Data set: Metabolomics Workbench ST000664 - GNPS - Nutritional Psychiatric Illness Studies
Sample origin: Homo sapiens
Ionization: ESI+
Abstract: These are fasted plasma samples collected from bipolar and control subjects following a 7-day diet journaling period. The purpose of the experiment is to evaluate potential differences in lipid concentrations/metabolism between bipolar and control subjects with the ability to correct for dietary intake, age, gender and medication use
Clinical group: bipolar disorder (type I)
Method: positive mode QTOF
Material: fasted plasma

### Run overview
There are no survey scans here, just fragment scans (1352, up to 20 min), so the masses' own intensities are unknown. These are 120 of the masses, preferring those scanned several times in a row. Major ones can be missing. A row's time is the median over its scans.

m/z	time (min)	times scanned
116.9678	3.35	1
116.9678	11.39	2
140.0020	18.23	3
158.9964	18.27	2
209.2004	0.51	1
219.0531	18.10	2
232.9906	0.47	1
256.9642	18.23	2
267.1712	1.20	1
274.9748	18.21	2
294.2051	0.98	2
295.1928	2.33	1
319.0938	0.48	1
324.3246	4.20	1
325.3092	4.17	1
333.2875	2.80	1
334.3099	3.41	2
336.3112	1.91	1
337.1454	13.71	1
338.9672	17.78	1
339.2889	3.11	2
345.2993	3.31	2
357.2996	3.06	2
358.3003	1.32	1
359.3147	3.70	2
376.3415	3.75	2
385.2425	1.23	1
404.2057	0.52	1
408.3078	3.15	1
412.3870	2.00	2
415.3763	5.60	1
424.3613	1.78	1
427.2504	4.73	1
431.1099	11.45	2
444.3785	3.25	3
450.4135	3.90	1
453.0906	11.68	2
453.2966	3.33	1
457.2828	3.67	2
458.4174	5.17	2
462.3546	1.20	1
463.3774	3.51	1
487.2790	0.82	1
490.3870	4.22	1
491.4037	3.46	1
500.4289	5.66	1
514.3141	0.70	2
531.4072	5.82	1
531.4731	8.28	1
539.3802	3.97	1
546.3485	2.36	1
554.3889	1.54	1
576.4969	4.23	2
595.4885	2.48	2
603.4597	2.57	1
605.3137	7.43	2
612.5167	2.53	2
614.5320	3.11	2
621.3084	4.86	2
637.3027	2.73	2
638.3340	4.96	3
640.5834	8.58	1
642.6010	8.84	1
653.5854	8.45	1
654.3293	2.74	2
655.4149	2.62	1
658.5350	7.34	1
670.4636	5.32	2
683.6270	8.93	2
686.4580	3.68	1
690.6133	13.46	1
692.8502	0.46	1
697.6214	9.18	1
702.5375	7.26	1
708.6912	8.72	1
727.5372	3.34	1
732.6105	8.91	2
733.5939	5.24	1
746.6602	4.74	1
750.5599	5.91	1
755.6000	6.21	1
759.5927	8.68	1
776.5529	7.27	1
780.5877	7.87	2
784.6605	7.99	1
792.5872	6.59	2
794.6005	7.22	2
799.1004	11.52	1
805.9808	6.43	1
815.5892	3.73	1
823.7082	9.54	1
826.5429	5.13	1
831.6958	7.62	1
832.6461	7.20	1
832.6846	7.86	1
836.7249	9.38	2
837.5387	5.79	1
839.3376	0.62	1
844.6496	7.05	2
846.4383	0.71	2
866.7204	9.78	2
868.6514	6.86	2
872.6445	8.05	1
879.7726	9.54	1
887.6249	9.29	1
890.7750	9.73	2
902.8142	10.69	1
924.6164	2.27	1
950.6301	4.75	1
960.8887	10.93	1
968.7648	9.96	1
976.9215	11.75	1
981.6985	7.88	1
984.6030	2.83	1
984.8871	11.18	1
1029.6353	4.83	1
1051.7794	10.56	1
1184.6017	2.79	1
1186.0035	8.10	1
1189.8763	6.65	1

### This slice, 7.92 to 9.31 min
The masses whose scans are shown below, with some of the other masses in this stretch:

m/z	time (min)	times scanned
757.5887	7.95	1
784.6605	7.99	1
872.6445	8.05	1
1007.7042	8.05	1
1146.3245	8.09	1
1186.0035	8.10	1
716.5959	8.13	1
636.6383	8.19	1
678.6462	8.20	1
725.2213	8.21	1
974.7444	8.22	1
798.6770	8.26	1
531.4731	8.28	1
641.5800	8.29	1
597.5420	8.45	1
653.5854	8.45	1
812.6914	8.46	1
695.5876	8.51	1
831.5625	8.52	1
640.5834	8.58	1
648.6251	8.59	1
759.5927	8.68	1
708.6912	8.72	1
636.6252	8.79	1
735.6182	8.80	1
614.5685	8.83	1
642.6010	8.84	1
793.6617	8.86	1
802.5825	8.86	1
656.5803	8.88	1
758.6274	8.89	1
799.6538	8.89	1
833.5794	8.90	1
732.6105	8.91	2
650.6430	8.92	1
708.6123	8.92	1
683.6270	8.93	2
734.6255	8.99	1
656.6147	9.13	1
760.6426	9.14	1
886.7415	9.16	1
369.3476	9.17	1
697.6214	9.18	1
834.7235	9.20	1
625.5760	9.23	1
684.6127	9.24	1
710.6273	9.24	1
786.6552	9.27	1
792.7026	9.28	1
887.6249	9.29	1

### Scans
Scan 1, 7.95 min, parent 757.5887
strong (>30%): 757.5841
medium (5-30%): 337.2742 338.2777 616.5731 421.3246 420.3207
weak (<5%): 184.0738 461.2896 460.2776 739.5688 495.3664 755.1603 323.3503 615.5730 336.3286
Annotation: Tentative composition C43H83NO7P+. The selected precursor is its M+1 isotope peak.

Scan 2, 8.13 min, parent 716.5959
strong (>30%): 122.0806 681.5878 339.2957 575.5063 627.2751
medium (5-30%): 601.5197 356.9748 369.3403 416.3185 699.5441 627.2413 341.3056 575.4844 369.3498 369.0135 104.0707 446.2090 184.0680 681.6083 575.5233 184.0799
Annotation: Low-mass fragments fit 122.0806 C4H12NO3+, 104.0707 C4H10NO2+.

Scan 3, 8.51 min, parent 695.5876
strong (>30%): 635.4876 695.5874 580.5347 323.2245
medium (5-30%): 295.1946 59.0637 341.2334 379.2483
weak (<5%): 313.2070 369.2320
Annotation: Tentative composition C41H79N2O6+. This ion alone may not settle the call.
Peak assignments:
295.1946 C20H25NO+•
323.2245 C22H29NO+•
341.2334 C19H33O5+
379.2483 C22H35O5+
695.5874 C41H79N2O6+ (precursor)

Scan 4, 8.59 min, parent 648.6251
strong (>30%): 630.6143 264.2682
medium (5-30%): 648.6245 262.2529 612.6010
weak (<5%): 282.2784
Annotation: Level 3: Cer 42:2;O2 | C42H81NO3 | [M+H]+.
Peak assignments:
262.2529 C18H32N+
264.2682 C18H34N+
282.2784 C18H36NO+
648.6245 C42H82NO3+ (precursor)

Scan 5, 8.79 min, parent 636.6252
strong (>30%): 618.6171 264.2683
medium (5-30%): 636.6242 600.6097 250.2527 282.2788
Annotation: The fragments point to ceramide: Cer 18:1;O2/23:0, C41H81NO3, [M+H]+. Double-bond positions are not determined.
Peak assignments:
250.2527 C17H32N+
264.2683 C18H34N+
282.2788 C18H36NO+
600.6097 C41H78NO+ (loss of 2 H2O)
618.6171 C41H80NO2+ (loss of H2O)
636.6242 C41H82NO3+ (precursor)

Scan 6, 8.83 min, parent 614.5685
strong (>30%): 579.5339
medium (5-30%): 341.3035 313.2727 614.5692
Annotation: Tentative composition C37H76NO5+.
Peak assignments:
313.2727 C19H37O3+
579.5339 C37H71O4+ (loss of H2O + NH3)
614.5692 C37H76NO5+ (precursor)

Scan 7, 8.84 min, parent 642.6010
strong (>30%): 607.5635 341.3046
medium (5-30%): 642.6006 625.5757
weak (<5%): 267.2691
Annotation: The fragments point to diacylglycerol: DG 18:0_18:0, C39H76O5, [M+NH4]+.
Peak assignments:
267.2691 C18H35O+
341.3046 C21H41O3+
607.5635 C39H75O4+ (loss of H2O + NH3)
625.5757 C39H77O5+ (loss of NH3)
642.6006 C39H80NO5+ (precursor)

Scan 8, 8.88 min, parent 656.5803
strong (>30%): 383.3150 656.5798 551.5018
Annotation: Ion C39H78NO6+, likely [M+NH4]+ of C39H74O6; structure open. Likely class: Glycerolipids.
Peak assignments:
383.3150 C23H43O4+
551.5018 C35H67O4+
656.5798 C39H78NO6+ (precursor)

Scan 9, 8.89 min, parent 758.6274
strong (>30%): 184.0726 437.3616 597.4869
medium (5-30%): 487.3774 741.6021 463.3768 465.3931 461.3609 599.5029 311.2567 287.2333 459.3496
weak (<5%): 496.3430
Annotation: triacylglycerol; TG 44:5; C47H80O6; [M+NH4]+. Sum composition; the individual chains are not resolved.
Peak assignments:
437.3616 C27H49O4+
459.3496 C29H47O4+
461.3609 C29H49O4+
463.3768 C29H51O4+
465.3931 C29H53O4+
487.3774 C31H51O4+
597.4869 C39H65O4+
599.5029 C39H67O4+
741.6021 C47H81O6+ (loss of NH3)

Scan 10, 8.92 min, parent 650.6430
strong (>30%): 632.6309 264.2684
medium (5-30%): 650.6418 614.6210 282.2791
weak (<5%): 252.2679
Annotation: ceramide; Cer 18:1;O2/24:0; C42H83NO3; [M+H]+.
Peak assignments:
252.2679 C17H34N+
264.2684 C18H34N+
282.2791 C18H36NO+
614.6210 C42H80NO+ (loss of 2 H2O)
650.6418 C42H84NO3+ (precursor)

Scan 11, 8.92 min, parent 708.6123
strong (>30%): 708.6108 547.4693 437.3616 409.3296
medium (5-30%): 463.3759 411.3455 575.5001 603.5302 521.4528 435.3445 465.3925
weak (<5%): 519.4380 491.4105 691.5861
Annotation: [M+NH4]+ of TG 40:2, C43H78O6 (rule-based lipid annotation).
Peak assignments:
409.3296 C25H45O4+
411.3455 C25H47O4+
437.3616 C27H49O4+
465.3925 C29H53O4+
491.4105 C31H55O4+
691.5861 C43H79O6+ (loss of NH3)
708.6108 C43H82NO6+ (precursor)

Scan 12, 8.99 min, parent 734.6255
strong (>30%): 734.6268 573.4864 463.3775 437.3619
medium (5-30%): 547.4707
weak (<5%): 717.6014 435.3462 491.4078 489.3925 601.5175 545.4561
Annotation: Level 3: TG 42:3 | C45H80O6 | [M+NH4]+.
Peak assignments:
435.3462 C27H47O4+
437.3619 C27H49O4+
463.3775 C29H51O4+
489.3925 C31H53O4+
491.4078 C31H55O4+
545.4561 C35H61O4+
547.4707 C35H63O4+
573.4864 C37H65O4+
601.5175 C39H69O4+
717.6014 C45H81O6+ (loss of NH3)
734.6268 C45H84NO6+ (precursor)

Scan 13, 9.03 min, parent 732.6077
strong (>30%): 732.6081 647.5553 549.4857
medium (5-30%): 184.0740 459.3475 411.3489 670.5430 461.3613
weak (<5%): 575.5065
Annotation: Formula candidates: C40H82N3O8+ 0.18.

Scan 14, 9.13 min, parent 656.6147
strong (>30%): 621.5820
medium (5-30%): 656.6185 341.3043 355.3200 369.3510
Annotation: Tentative composition C40H82NO5+.
Peak assignments:
341.3043 C21H41O3+
355.3200 C22H43O3+
621.5820 C40H77O4+ (loss of H2O + NH3)
656.6185 C40H82NO5+ (precursor)

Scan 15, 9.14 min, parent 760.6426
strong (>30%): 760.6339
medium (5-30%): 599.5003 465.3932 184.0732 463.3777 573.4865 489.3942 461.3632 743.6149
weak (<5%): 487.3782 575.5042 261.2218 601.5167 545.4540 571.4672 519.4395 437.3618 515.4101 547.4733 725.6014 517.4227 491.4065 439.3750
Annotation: triacylglycerol; TG 44:4; C47H82O6; [M+NH4]+.
Peak assignments:
261.2218 C18H29O+
437.3618 C27H49O4+
461.3632 C29H49O4+
463.3777 C29H51O4+
465.3932 C29H53O4+
487.3782 C31H51O4+
489.3942 C31H53O4+
515.4101 C33H55O4+
519.4395 C33H59O4+
545.4540 C35H61O4+
547.4733 C35H63O4+
573.4865 C37H65O4+
575.5042 C37H67O4+
601.5167 C39H69O4+

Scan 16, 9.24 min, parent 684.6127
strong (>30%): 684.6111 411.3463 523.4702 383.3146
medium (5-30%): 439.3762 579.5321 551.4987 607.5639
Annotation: Lipid: TG 38:0 (C41H78O6, [M+NH4]+).
Peak assignments:
383.3146 C23H43O4+
411.3463 C25H47O4+
523.4702 C33H63O4+
579.5321 C37H71O4+
607.5639 C39H75O4+ (loss of C2H7NO2)
684.6111 C41H82NO6+ (precursor)

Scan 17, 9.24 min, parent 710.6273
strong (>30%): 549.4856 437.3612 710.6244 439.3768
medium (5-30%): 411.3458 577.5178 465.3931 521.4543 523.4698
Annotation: triacylglycerol; TG 40:1; C43H80O6; [M+NH4]+.
Peak assignments:
411.3458 C25H47O4+
437.3612 C27H49O4+
439.3768 C27H51O4+
465.3931 C29H53O4+
521.4543 C33H61O4+
523.4698 C33H63O4+
549.4856 C35H65O4+
577.5178 C37H69O4+
710.6244 C43H84NO6+ (precursor)

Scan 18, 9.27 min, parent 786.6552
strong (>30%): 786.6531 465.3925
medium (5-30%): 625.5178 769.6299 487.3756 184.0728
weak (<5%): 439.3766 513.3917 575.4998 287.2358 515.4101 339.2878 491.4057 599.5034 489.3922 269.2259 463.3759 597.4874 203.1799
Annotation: [M+NH4]+ of TG 46:5, C49H84O6 (rule-based lipid annotation).
Peak assignments:
203.1799 C15H23+
269.2259 C20H29+
287.2358 C20H31O+
439.3766 C27H51O4+
465.3925 C29H53O4+
489.3922 C31H53O4+
513.3917 C33H53O4+
515.4101 C33H55O4+
597.4874 C39H65O4+
599.5034 C39H67O4+
625.5178 C41H69O4+
786.6531 C49H88NO6+ (precursor)

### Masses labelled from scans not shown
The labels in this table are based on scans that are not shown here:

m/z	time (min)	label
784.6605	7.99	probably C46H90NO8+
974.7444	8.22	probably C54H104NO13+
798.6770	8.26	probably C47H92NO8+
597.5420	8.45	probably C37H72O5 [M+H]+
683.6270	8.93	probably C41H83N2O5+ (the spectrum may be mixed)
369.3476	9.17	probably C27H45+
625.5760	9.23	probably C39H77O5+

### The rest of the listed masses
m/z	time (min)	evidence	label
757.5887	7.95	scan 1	perhaps an isotope peak of C43H83NO7P+
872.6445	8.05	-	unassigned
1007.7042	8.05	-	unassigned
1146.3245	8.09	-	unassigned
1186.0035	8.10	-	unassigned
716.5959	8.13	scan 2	unassigned
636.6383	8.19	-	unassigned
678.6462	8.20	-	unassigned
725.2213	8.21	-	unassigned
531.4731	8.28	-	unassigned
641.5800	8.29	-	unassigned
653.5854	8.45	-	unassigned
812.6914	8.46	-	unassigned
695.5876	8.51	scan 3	tentatively C41H79N2O6+
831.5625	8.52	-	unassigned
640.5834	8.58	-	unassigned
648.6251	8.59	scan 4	Cer 42:2;O2, C42H81NO3 [M+H]+
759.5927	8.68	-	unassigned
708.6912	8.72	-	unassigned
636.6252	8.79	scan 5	Cer 18:1;O2/23:0, C41H81NO3 [M+H]+
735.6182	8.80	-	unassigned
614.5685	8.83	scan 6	tentatively C37H76NO5+
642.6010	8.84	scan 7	DG 18:0_18:0, C39H76O5 [M+NH4]+
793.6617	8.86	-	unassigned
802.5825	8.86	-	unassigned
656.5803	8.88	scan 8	probably C39H74O6 [M+NH4]+
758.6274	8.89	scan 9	TG 44:5, C47H80O6 [M+NH4]+
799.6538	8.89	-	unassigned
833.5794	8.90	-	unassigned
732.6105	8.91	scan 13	unassigned
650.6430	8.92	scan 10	Cer 18:1;O2/24:0, C42H83NO3 [M+H]+
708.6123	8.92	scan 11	TG 40:2, C43H78O6 [M+NH4]+
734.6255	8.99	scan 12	TG 42:3, C45H80O6 [M+NH4]+
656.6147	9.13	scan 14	tentatively C40H82NO5+
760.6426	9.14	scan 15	TG 44:4, C47H82O6 [M+NH4]+
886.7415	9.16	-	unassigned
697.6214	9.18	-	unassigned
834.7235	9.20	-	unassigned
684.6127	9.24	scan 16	TG 38:0, C41H78O6 [M+NH4]+
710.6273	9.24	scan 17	TG 40:1, C43H80O6 [M+NH4]+
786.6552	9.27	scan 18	TG 46:5, C49H84O6 [M+NH4]+
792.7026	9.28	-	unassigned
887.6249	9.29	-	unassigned